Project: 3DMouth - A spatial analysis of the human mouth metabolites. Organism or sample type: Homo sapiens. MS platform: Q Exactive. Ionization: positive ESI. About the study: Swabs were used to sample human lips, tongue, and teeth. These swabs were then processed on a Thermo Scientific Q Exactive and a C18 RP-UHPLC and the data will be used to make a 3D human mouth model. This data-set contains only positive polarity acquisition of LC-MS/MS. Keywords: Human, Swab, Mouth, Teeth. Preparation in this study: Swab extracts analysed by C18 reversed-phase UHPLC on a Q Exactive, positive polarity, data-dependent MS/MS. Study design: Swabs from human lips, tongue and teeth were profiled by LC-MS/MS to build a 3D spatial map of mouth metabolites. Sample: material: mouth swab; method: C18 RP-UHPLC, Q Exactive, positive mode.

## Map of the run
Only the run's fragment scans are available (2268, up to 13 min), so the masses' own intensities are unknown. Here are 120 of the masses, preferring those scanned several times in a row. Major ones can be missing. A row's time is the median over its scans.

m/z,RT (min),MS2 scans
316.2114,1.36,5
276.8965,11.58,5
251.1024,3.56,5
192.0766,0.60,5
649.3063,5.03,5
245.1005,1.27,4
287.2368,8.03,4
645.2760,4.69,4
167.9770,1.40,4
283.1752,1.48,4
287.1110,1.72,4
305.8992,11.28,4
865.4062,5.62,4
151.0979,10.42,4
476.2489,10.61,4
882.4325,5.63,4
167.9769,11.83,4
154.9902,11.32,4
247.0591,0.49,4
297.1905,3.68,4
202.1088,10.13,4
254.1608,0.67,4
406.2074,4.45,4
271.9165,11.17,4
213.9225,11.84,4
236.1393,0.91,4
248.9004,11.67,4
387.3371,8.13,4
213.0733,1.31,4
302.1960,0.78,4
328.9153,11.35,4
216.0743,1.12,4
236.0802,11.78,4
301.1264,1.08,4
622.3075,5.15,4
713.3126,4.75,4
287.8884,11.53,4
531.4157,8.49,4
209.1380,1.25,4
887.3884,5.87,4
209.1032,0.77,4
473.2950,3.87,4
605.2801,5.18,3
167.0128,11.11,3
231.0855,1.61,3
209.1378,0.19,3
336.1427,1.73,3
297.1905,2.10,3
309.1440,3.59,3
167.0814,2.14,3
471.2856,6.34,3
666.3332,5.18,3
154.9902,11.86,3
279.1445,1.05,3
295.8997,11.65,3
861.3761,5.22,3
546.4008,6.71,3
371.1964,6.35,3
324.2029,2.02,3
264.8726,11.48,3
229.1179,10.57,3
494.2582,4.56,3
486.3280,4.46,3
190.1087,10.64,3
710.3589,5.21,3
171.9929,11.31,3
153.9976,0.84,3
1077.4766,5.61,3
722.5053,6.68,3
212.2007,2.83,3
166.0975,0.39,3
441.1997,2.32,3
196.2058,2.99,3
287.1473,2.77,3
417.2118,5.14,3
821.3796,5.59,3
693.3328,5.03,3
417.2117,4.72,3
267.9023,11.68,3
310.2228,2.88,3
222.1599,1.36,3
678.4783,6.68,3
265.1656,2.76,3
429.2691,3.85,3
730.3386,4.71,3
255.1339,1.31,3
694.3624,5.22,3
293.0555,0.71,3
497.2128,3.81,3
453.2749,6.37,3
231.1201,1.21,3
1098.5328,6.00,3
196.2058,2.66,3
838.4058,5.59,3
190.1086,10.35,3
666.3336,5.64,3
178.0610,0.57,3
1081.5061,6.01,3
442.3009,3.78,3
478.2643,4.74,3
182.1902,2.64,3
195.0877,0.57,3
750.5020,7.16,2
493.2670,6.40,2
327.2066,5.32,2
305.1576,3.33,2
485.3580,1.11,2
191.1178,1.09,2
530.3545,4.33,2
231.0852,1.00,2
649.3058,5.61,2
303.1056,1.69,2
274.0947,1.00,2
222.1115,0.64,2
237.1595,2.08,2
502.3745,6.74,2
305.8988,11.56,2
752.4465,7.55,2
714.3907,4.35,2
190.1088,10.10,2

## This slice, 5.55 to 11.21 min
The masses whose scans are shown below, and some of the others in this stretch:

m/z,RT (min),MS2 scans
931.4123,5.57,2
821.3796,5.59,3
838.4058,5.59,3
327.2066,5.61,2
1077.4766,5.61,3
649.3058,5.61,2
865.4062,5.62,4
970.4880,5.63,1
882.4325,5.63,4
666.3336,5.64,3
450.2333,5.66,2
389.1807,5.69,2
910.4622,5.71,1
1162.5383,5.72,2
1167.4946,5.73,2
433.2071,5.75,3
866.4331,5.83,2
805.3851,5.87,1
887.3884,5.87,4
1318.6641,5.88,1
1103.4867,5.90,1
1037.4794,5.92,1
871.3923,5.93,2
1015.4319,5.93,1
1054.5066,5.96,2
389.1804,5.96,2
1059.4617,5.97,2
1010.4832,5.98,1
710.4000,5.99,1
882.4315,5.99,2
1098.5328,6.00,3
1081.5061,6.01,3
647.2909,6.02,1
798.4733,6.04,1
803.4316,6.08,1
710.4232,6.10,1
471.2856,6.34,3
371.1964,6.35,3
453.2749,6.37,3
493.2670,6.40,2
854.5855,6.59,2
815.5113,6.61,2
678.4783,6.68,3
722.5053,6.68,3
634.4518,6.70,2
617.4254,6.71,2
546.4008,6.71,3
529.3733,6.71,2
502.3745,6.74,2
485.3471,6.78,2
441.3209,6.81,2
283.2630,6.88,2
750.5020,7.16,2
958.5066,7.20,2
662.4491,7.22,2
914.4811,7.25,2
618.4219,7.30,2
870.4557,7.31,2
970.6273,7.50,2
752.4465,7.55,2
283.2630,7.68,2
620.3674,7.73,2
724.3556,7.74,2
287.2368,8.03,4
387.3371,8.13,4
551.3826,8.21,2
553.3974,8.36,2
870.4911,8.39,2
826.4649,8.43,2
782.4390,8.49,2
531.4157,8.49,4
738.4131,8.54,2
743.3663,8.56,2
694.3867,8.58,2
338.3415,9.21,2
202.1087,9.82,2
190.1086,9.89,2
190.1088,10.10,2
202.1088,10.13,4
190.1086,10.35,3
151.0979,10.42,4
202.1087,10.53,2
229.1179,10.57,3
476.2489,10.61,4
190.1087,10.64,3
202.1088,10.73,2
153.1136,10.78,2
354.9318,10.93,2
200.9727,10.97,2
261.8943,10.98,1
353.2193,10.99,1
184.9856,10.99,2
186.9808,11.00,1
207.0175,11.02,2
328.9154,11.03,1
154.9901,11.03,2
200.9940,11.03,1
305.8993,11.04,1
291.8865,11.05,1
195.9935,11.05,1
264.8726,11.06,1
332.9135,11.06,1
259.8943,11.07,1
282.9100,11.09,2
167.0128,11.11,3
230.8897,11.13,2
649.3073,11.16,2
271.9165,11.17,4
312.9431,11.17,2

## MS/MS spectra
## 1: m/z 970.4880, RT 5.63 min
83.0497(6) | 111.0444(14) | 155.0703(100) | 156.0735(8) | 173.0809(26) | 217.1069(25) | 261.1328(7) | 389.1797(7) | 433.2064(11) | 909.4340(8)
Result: Ion formula probably C44H76NO22+. Estimated probability 0.70.
Peak assignments: 83.0497: C5H7O+ | 111.0444: C6H7O2+ | 173.0809: C8H13O4+ | 217.1069: C10H17O5+ | 261.1328: C12H21O6+ | 389.1797: C18H29O9+ | 433.2064: C20H33O10+ | 909.4340: C42H69O21+ loss of C2H7NO

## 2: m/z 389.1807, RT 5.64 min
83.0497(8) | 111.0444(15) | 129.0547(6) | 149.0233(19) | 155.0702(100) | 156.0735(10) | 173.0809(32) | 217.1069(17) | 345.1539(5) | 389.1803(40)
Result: [M+H]+ of C18H28O9; best candidate, uncertain: 1,4,7,14,17-pentaoxacyclotricosane-8,13,18,23-tetrone, O=C1CCCCC(=O)OCCOC(=O)CCCCC(=O)OCCOCCO1. Estimated probability 0.65.
Peak assignments: 83.0497: C5H7O+ | 111.0444: C6H7O2+ | 129.0547: C6H9O3+ | 149.0233: C8H5O3+ | 173.0809: C8H13O4+ | 217.1069: C10H17O5+ | 345.1539: C16H25O8+ loss of C2H4O | 389.1803: C18H29O9+ (precursor)
Ranked candidates for C18H28O9 [M+H]+: 1,4,7,14,17-pentaoxacyclotricosane-8,13,18,23-tetrone, O=C1CCCCC(=O)OCCOC(=O)CCCCC(=O)OCCOCCO1 0.65 | not listed 0.35

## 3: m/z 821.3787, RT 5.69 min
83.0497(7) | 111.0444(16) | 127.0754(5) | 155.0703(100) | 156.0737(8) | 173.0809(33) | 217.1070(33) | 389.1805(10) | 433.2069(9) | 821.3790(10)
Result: Ion formula probably C38H61O19+. Estimated probability 0.58.
Peak assignments: 83.0497: C5H7O+ | 111.0444: C6H7O2+ | 127.0754: C7H11O2+ | 173.0809: C8H13O4+ | 217.1070: C10H17O5+ | 389.1805: C18H29O9+ | 433.2069: C20H33O10+ | 821.3790: C38H61O19+ (precursor)
Ranked candidates for C38H60O19 [M+H]+: O=C1CCCCC(=O)OCCOCCOC(=O)CCCCC(=O)OCCOC(=O)CCCCC(=O)OCCOCCOC(=O)CCCCC(=O)OCCOCCO1 (in silico) 0.18 | not listed 0.82

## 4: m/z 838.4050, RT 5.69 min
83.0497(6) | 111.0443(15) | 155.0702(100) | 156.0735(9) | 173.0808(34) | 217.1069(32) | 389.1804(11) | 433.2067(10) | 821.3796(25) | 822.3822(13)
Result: C38H64NO19+; most likely C38H60O19 as [M+NH4]+. No structure assigned. Estimated probability 0.89.
Peak assignments: 83.0497: C5H7O+ | 111.0443: C6H7O2+ | 173.0808: C8H13O4+ | 217.1069: C10H17O5+ | 389.1804: C18H29O9+ | 433.2067: C20H33O10+ | 821.3796: C38H61O19+ loss of NH3 | 822.3822: C37H60NO19+ loss of CH4

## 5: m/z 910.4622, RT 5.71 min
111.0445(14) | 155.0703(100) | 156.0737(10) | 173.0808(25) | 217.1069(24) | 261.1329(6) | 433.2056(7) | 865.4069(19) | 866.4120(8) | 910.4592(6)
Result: Mass differences fit C2H7N to 865.4069.

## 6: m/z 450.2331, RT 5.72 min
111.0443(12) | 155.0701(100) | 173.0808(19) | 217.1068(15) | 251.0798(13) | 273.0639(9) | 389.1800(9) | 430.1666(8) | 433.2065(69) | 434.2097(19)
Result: Likely 1,4,7,14,17,20-hexaoxacyclohexacosane-8,13,21,26-tetrone, O=C1CCCCC(=O)OCCOCCOC(=O)CCCCC(=O)OCCOCCO1 (C20H32O10, [M+NH4]+). Estimated probability 0.73. Class: Carboxylic acids and derivatives.
Peak assignments: 111.0443: C6H7O2+ | 173.0808: C8H13O4+ | 217.1068: C10H17O5+ | 389.1800: C18H29O9+ loss of C2H7NO | 433.2065: C20H33O10+ loss of NH3
Ranked candidates for C20H32O10 [M+NH4]+: 1,4,7,14,17,20-hexaoxacyclohexacosane-8,13,21,26-tetrone, O=C1CCCCC(=O)OCCOCCOC(=O)CCCCC(=O)OCCOCCO1 0.73 | not listed 0.27

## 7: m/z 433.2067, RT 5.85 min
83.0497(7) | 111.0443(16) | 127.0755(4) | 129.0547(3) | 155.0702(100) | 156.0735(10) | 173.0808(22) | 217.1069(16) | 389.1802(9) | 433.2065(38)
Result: [M+H]+ of C20H32O10; best candidate, uncertain: 1,4,7,14,17,20-hexaoxacyclohexacosane-8,13,21,26-tetrone, O=C1CCCCC(=O)OCCOCCOC(=O)CCCCC(=O)OCCOCCO1. Estimated probability 0.67.
Peak assignments: 83.0497: C5H7O+ | 111.0443: C6H7O2+ | 127.0755: C7H11O2+ | 173.0808: C8H13O4+ | 217.1069: C10H17O5+ | 389.1802: C18H29O9+ loss of C2H4O | 433.2065: C20H33O10+ (precursor)
Ranked candidates for C20H32O10 [M+H]+: 1,4,7,14,17,20-hexaoxacyclohexacosane-8,13,21,26-tetrone, O=C1CCCCC(=O)OCCOCCOC(=O)CCCCC(=O)OCCOCCO1 0.67 | not listed 0.33

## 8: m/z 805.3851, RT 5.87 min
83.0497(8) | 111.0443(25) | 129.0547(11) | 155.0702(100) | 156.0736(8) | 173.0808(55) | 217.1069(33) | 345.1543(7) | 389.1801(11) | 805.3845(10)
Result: C38H61O18+; most likely C38H60O18 as [M+H]+. No structure assigned. Estimated probability 0.71.
Peak assignments: 83.0497: C5H7O+ | 111.0443: C6H7O2+ | 129.0547: C6H9O3+ | 173.0808: C8H13O4+ | 217.1069: C10H17O5+ | 345.1543: C16H25O8+ | 389.1801: C18H29O9+ | 805.3845: C38H61O18+ (precursor)

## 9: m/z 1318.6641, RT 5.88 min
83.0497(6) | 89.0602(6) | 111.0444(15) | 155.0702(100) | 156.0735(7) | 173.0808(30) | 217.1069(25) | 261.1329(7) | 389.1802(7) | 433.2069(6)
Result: Ion formula probably C60H104NO30+. Another ion of the same compound would help confirm this. Estimated probability 0.74.
Peak assignments: 83.0497: C5H7O+ | 89.0602: C4H9O2+ | 111.0444: C6H7O2+ | 173.0808: C8H13O4+ | 217.1069: C10H17O5+ | 261.1329: C12H21O6+ | 389.1802: C18H29O9+ | 433.2069: C20H33O10+

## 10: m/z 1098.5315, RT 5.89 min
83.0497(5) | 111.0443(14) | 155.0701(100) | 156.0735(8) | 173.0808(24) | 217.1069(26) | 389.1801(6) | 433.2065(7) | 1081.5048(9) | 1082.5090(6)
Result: C50H84NO25+; most likely C50H80O25 as [M+NH4]+. No structure assigned. Estimated probability 0.75.
Peak assignments: 83.0497: C5H7O+ | 111.0443: C6H7O2+ | 173.0808: C8H13O4+ | 217.1069: C10H17O5+ | 389.1801: C18H29O9+ | 433.2065: C20H33O10+ | 1081.5048: C50H81O25+ loss of NH3 | 1082.5090: C49H80NO25+ loss of CH4

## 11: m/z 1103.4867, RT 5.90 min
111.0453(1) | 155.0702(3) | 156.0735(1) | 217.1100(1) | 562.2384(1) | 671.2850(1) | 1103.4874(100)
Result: Ion formula probably C52H79O25+. A better scan would help confirm this. Estimated probability 0.74.
Peak assignments: 111.0453: C6H7O2+ | 1103.4874: C52H79O25+ (precursor)
Ranked candidates for C52H78O25 [M+H]+: COCC1OC(OC2C(COCc3ccccc3)OC(C)C(OC)C2OC)C(OC)C(OC)C1OC1OC(CO)C(OC2OC(CO)C(OC3OC4COC(c5ccccc5)OC4C(O)C3O)C(O)C2O)C(OC)C1OC 0.11 | not listed 0.89

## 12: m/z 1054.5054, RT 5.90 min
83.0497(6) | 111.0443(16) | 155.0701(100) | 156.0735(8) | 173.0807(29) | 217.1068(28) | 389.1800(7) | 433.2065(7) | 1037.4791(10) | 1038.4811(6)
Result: Ion formula probably C48H80NO24+. Estimated probability 0.69.
Peak assignments: 83.0497: C5H7O+ | 111.0443: C6H7O2+ | 173.0807: C8H13O4+ | 217.1068: C10H17O5+ | 389.1800: C18H29O9+ | 433.2065: C20H33O10+ | 1037.4791: C48H77O24+ loss of NH3 | 1038.4811: C47H76NO24+ loss of CH4

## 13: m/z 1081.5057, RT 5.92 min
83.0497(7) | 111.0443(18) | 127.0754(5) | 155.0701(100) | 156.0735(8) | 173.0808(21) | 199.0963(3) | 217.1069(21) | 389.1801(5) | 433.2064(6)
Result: Comes out with scan 10, and together they fit one molecule, C50H80O25, as [M+NH4]+ there and [M+H]+ here. So this ion is probably C50H81O25+.
Peak assignments: 83.0497: C5H7O+ | 111.0443: C6H7O2+ | 127.0754: C7H11O2+ | 173.0808: C8H13O4+ | 217.1069: C10H17O5+ | 389.1801: C18H29O9+ | 433.2064: C20H33O10+

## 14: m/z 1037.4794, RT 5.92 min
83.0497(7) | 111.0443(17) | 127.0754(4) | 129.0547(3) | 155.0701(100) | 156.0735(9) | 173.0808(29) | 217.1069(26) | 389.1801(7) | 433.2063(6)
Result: Ion formula probably C48H77O24+. Estimated probability 0.85.
Peak assignments: 83.0497: C5H7O+ | 111.0443: C6H7O2+ | 127.0754: C7H11O2+ | 173.0808: C8H13O4+ | 217.1069: C10H17O5+ | 389.1801: C18H29O9+ | 433.2063: C20H33O10+

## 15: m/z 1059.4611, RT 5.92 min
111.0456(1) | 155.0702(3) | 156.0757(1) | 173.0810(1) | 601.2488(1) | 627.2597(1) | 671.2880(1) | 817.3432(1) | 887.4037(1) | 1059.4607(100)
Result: C48H76NaO24+; most likely C48H76O24 as [M+Na]+. No structure assigned. Another ion of the same compound would help confirm this. Estimated probability 0.72.
Peak assignments: 111.0456: C6H7O2+ | 173.0810: C8H13O4+ | 627.2597: C28H44NaO14+ | 1059.4607: C48H76NaO24+ (precursor)

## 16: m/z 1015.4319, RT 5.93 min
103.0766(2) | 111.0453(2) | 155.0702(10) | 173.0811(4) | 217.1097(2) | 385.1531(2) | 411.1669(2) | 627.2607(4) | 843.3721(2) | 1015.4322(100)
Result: By mass alone: 111.0453 C6H7O2+, 103.0766 C5H11O2+.

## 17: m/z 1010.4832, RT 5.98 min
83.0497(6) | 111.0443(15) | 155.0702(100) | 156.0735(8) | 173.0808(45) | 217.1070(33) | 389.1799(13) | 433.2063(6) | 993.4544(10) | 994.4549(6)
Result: Ion formula probably C46H76NO23+. Estimated probability 0.58.
Peak assignments: 83.0497: C5H7O+ | 111.0443: C6H7O2+ | 173.0808: C8H13O4+ | 217.1070: C10H17O5+ | 389.1799: C18H29O9+ | 433.2063: C20H33O10+ | 993.4544: C46H73O23+ loss of NH3 | 994.4549: C45H72NO23+ loss of CH4

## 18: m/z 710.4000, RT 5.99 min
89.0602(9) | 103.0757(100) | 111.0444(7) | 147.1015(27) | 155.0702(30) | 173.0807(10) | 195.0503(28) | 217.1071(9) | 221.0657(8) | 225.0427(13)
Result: By mass alone: 89.0602 C4H9O2+.

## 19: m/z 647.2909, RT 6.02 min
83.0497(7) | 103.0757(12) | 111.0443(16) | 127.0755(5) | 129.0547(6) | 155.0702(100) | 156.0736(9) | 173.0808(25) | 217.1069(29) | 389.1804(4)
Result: Candidate ion formulas, none certain: C30H47O15+, score 0.30.

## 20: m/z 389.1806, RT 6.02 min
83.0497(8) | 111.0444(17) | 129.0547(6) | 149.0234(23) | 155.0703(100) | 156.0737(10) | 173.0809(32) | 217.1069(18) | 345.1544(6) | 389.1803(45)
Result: [M+H]+ of C18H28O9; best candidate, uncertain: 1,4,7,14,17-pentaoxacyclotricosane-8,13,18,23-tetrone, O=C1CCCCC(=O)OCCOC(=O)CCCCC(=O)OCCOCCO1. Estimated probability 0.65.
Peak assignments: 83.0497: C5H7O+ | 111.0444: C6H7O2+ | 129.0547: C6H9O3+ | 149.0234: C8H5O3+ | 173.0809: C8H13O4+ | 217.1069: C10H17O5+ | 345.1544: C16H25O8+ loss of C2H4O | 389.1803: C18H29O9+ (precursor)
Ranked candidates for C18H28O9 [M+H]+: 1,4,7,14,17-pentaoxacyclotricosane-8,13,18,23-tetrone, O=C1CCCCC(=O)OCCOC(=O)CCCCC(=O)OCCOCCO1 0.65 | not listed 0.35

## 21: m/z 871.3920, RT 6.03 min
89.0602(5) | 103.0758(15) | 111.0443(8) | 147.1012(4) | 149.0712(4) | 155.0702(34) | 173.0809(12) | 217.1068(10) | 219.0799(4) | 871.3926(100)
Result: By mass alone: 89.0602 C4H9O2+. Often a marker: 89.0602 (polyethylene glycol unit); isomers are possible.

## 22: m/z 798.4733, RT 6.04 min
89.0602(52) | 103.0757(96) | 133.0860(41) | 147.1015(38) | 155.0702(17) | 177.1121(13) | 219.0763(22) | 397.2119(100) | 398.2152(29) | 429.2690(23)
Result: By mass alone: 89.0602 C4H9O2+. Often a marker: 89.0602 (polyethylene glycol unit); isomers are possible.

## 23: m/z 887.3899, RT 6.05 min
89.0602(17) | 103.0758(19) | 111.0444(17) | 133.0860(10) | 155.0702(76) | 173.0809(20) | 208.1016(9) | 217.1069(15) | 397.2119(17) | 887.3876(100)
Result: C40H64NaO20+; most likely C40H64O20 as [M+Na]+. No structure assigned. Another ion of the same compound would help confirm this. Estimated probability 0.85.
Peak assignments: 89.0602: C4H9O2+ | 103.0758: C5H11O2+ | 111.0444: C6H7O2+ | 173.0809: C8H13O4+ | 887.3876: C40H64NaO20+ (precursor)

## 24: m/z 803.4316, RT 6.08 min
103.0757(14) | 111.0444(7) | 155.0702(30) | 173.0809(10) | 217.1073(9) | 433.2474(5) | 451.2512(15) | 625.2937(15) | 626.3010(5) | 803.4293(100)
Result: No confident match or formula.

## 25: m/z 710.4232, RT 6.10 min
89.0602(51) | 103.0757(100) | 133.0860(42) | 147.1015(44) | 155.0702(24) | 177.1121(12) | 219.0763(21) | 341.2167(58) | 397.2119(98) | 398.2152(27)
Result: Candidate ion formulas, none certain: C34H65NO12P+, score 0.23; C41H60NO9+, score 0.11. By mass alone: 89.0602 C4H9O2+. Often a marker: 89.0602 (polyethylene glycol unit); isomers are possible.

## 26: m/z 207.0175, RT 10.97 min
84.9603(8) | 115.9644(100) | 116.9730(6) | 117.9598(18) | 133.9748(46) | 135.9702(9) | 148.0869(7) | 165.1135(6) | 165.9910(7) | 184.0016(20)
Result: Reads as inorganic or metal-containing ion. Estimated probability 0.80.

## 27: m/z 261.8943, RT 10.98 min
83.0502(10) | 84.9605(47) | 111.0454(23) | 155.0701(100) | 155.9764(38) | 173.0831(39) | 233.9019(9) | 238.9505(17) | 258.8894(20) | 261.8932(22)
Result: Reads as inorganic or metal-containing ion. A better scan would help confirm this. Estimated probability 0.73.

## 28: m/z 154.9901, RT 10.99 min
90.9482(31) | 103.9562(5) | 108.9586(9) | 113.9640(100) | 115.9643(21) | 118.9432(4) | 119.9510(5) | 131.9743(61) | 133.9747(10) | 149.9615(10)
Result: Reads as inorganic or metal-containing ion. Estimated probability 0.80.

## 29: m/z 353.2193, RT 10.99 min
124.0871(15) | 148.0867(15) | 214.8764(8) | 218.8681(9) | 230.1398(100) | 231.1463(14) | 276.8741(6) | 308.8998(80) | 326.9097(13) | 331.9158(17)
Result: Probably not a sample metabolite as such: magnesium adduct ion, MgC13H35N3O4S+. Estimated probability 0.71.

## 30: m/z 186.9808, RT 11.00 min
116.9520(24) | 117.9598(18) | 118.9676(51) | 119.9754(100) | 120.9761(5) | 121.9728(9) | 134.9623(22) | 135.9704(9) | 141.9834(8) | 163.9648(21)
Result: Reads as inorganic or metal-containing ion. Estimated probability 0.80.

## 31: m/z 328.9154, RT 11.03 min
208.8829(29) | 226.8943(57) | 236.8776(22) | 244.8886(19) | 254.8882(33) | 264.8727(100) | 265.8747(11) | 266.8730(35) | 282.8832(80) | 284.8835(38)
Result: Reads as inorganic or metal-containing ion. Estimated probability 0.80.

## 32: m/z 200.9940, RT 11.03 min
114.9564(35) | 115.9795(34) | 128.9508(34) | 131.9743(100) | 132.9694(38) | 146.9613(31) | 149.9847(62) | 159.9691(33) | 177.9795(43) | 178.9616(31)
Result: Reads as inorganic or metal-containing ion. Estimated probability 0.80.

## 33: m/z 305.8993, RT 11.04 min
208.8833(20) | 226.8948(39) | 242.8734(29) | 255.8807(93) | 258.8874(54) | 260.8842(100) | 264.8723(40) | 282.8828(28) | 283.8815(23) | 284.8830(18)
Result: Reads as inorganic or metal-containing ion. Estimated probability 0.80.

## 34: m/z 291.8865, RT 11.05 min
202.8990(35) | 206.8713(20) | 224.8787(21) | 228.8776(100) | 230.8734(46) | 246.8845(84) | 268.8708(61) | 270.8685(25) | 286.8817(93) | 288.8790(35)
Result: Reads as inorganic or metal-containing ion. Estimated probability 0.80.

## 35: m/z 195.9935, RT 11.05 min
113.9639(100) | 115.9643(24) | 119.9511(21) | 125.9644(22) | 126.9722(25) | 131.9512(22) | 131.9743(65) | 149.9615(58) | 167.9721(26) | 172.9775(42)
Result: Reads as inorganic or metal-containing ion. Estimated probability 0.80.

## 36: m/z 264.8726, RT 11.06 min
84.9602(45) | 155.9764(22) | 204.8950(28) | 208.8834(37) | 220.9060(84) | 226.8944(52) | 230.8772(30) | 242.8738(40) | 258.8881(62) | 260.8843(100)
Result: Reads as inorganic or metal-containing ion. Estimated probability 0.80.

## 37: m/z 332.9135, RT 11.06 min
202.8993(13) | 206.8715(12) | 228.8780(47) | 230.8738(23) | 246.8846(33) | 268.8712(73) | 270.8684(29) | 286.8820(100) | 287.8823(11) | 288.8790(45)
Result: Reads as inorganic or metal-containing ion. Estimated probability 0.80.

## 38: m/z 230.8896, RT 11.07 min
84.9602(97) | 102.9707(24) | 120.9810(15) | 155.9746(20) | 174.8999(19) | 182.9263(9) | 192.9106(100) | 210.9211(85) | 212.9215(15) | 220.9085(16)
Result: Reads as inorganic or metal-containing ion. Estimated probability 0.80.

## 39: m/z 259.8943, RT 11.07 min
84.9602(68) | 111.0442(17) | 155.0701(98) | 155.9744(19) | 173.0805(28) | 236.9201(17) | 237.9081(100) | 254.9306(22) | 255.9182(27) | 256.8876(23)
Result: Reads as inorganic or metal-containing ion. Estimated probability 0.80.

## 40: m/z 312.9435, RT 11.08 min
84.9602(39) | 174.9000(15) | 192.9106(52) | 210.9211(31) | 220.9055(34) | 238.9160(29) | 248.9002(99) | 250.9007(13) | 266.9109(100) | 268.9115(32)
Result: Reads as inorganic or metal-containing ion. Estimated probability 0.80.

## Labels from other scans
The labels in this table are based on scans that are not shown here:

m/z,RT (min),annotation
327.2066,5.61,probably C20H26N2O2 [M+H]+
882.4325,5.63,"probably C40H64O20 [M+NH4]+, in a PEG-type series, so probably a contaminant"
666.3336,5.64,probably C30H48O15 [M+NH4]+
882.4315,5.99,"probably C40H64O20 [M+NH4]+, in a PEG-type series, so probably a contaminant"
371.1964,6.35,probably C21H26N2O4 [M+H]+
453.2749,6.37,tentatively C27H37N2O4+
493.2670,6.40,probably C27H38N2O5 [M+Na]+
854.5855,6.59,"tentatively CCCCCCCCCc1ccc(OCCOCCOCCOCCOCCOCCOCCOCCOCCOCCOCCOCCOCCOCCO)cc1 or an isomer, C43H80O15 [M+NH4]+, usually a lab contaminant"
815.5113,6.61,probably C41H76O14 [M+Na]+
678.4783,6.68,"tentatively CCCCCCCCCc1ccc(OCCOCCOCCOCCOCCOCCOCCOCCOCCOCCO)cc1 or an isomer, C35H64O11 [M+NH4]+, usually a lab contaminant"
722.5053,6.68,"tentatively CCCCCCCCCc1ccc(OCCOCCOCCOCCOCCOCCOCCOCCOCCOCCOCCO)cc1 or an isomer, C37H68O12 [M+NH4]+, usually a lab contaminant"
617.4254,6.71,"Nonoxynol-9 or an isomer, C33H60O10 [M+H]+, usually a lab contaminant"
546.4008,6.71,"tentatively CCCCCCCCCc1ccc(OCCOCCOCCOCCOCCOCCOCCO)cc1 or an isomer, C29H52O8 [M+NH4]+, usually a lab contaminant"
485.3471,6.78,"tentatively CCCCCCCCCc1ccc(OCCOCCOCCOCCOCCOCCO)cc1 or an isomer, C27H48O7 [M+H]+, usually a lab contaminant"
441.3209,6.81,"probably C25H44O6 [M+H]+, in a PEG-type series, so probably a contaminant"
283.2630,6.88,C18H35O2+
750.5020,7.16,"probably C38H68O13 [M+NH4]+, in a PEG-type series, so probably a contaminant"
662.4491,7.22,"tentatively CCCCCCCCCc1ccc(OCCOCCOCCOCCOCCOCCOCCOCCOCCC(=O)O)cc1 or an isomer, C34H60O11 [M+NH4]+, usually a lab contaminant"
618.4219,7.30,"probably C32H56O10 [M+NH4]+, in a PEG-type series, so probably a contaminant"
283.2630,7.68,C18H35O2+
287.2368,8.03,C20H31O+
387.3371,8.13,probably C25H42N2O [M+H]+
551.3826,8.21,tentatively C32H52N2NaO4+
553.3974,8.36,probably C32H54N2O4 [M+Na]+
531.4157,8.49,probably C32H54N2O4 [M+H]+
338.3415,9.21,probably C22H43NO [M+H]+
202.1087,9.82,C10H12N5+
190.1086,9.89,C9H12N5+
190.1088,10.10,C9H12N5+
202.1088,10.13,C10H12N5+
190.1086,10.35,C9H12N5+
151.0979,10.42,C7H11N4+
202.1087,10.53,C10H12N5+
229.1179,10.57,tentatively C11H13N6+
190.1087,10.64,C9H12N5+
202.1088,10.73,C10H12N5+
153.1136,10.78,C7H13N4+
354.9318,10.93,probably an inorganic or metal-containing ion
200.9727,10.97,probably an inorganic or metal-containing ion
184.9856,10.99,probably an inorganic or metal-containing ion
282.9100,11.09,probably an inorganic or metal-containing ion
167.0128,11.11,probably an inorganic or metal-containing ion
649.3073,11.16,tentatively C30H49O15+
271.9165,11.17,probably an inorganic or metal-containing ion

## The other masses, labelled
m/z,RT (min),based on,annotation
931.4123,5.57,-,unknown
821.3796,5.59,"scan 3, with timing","probably [M+H]+ of the molecule that gives 838.4058 (C38H60O19), in a PEG-type series, so probably a contaminant"
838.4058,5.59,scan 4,"probably C38H60O19 [M+NH4]+, in a PEG-type series, so probably a contaminant"
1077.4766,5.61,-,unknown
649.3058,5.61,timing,probably [M+H]+ of the molecule that gives 666.3336 (C30H48O15)
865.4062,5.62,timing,"probably [M+H]+ of the molecule that gives 882.4325 (C40H64O20), in a PEG-type series, so probably a contaminant"
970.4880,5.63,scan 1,"tentatively C44H76NO22+, in a PEG-type series, so probably a contaminant"
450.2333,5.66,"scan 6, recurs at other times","likely 1,4,7,14,17,20-hexaoxacyclohexacosane-8,13,21,26-tetrone, C20H32O10 [M+NH4]+, usually a lab contaminant (perhaps background, or a peak's tail)"
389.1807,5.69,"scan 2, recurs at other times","tentatively 1,4,7,14,17-pentaoxacyclotricosane-8,13,18,23-tetrone, C18H28O9 [M+H]+, usually a lab contaminant (perhaps background, or a peak's tail)"
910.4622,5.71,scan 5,unknown
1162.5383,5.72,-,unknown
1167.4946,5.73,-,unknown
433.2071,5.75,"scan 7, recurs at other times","tentatively 1,4,7,14,17,20-hexaoxacyclohexacosane-8,13,21,26-tetrone, C20H32O10 [M+H]+, usually a lab contaminant (perhaps background, or a peak's tail)"
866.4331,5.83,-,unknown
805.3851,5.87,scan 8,probably C38H60O18 [M+H]+
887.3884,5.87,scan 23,probably C40H64O20 [M+Na]+
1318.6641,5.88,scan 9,tentatively C60H104NO30+
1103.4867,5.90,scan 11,tentatively C52H79O25+
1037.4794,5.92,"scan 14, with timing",probably [M+H]+ of the molecule that gives 1059.4617 (C48H76O24)
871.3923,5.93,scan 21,unknown
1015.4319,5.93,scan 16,unknown
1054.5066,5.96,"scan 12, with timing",probably [M+NH4]+ of the molecule that gives 1059.4617 (C48H76O24)
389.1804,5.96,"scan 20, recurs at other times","tentatively 1,4,7,14,17-pentaoxacyclotricosane-8,13,18,23-tetrone, C18H28O9 [M+H]+, usually a lab contaminant (perhaps background, or a peak's tail)"
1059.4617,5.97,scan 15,probably C48H76O24 [M+Na]+
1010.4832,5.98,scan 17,tentatively C46H76NO23+
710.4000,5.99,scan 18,unknown
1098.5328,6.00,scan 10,probably C50H80O25 [M+NH4]+
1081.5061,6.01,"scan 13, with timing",probably [M+H]+ of the molecule that gives 1098.5328 (C50H80O25)
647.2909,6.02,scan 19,unknown
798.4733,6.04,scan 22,unknown
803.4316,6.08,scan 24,unknown
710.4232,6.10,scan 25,unknown
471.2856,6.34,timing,probably [M+H]+ of the molecule that gives 493.2670 (C27H38N2O5)
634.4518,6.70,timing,"probably [M+NH4]+ of the molecule that gives 617.4254 (Nonoxynol-9 or an isomer), usually a lab contaminant"
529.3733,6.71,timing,"probably [M+H]+ of the molecule that gives 546.4008 (tentatively CCCCCCCCCc1ccc(OCCOCCOCCOCCOCCOCCOCCO)cc1 or an isomer), usually a lab contaminant"
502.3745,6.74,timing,"probably [M+NH4]+ of the molecule that gives 485.3471 (tentatively CCCCCCCCCc1ccc(OCCOCCOCCOCCOCCOCCO)cc1 or an isomer), usually a lab contaminant"
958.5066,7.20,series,"likely an ethoxylated polymer, in a series with steps of C2H4O"
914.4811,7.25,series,"likely an ethoxylated polymer, in a series with steps of C2H4O"
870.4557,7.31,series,"likely an ethoxylated polymer, in a series with steps of C2H4O"
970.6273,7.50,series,"likely an ethoxylated polymer, in a series with steps of C2H4O"
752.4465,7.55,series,"likely an ethoxylated polymer, in a series with steps of C2H4O"
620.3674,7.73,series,"likely an ethoxylated polymer, in a series with steps of C2H4O"
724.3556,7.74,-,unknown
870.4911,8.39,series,"likely an ethoxylated polymer, in a series with steps of C2H4O"
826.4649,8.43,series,"likely an ethoxylated polymer, in a series with steps of C2H4O"
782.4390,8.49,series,"likely an ethoxylated polymer, in a series with steps of C2H4O"
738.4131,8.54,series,"likely an ethoxylated polymer, in a series with steps of C2H4O"
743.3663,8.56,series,"likely an ethoxylated polymer, in a series with steps of C2H4O"
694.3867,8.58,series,"likely an ethoxylated polymer, in a series with steps of C2H4O"
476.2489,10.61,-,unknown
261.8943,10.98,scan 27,probably an inorganic or metal-containing ion
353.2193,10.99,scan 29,probably a magnesium adduct ion
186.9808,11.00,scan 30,probably an inorganic or metal-containing ion
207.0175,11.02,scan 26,probably an inorganic or metal-containing ion
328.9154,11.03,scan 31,probably an inorganic or metal-containing ion
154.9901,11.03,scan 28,probably an inorganic or metal-containing ion
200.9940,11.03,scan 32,probably an inorganic or metal-containing ion
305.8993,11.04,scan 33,probably an inorganic or metal-containing ion
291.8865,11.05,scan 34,probably an inorganic or metal-containing ion
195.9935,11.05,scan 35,probably an inorganic or metal-containing ion
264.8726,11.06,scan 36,probably an inorganic or metal-containing ion
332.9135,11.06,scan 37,probably an inorganic or metal-containing ion
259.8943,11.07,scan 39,probably an inorganic or metal-containing ion
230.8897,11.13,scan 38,probably an inorganic or metal-containing ion
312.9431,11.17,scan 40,probably an inorganic or metal-containing ion

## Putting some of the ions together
- At 5.59 min, 2 masses probably come from one molecule, C38H60O19, in a PEG-type series, so probably a contaminant: 838.4058 [M+NH4]+ and 821.3796 [M+H]+.
- At 5.63 min, 2 masses probably come from one molecule, C40H64O20, in a PEG-type series, so probably a contaminant: 882.4325 [M+NH4]+ and 865.4062 [M+H]+.
- At 5.64 min, 2 masses probably come from one molecule, C30H48O15: 666.3336 [M+NH4]+ and 649.3058 [M+H]+.
- At 5.97 min, 3 masses probably come from one molecule, C48H76O24: 1059.4617 [M+Na]+, 1037.4794 [M+H]+ and 1054.5066 [M+NH4]+.
- At 6.00 min, 2 masses probably come from one molecule, C50H80O25: 1098.5328 [M+NH4]+ and 1081.5061 [M+H]+.
- At 6.40 min, 2 masses probably come from one molecule, C27H38N2O5: 493.2670 [M+Na]+ and 471.2856 [M+H]+.
- At 6.71 min, 2 masses probably come from one molecule, Nonoxynol-9 or an isomer (C33H60O10), usually a lab contaminant: 617.4254 [M+H]+ and 634.4518 [M+NH4]+.
- At 6.71 min, 2 masses probably come from one molecule, tentatively CCCCCCCCCc1ccc(OCCOCCOCCOCCOCCOCCOCCO)cc1 or an isomer (C29H52O8), usually a lab contaminant: 546.4008 [M+NH4]+ and 529.3733 [M+H]+.
- At 6.78 min, 2 masses probably come from one molecule, tentatively CCCCCCCCCc1ccc(OCCOCCOCCOCCOCCOCCO)cc1 or an isomer (C27H48O7), usually a lab contaminant: 485.3471 [M+H]+ and 502.3745 [M+NH4]+.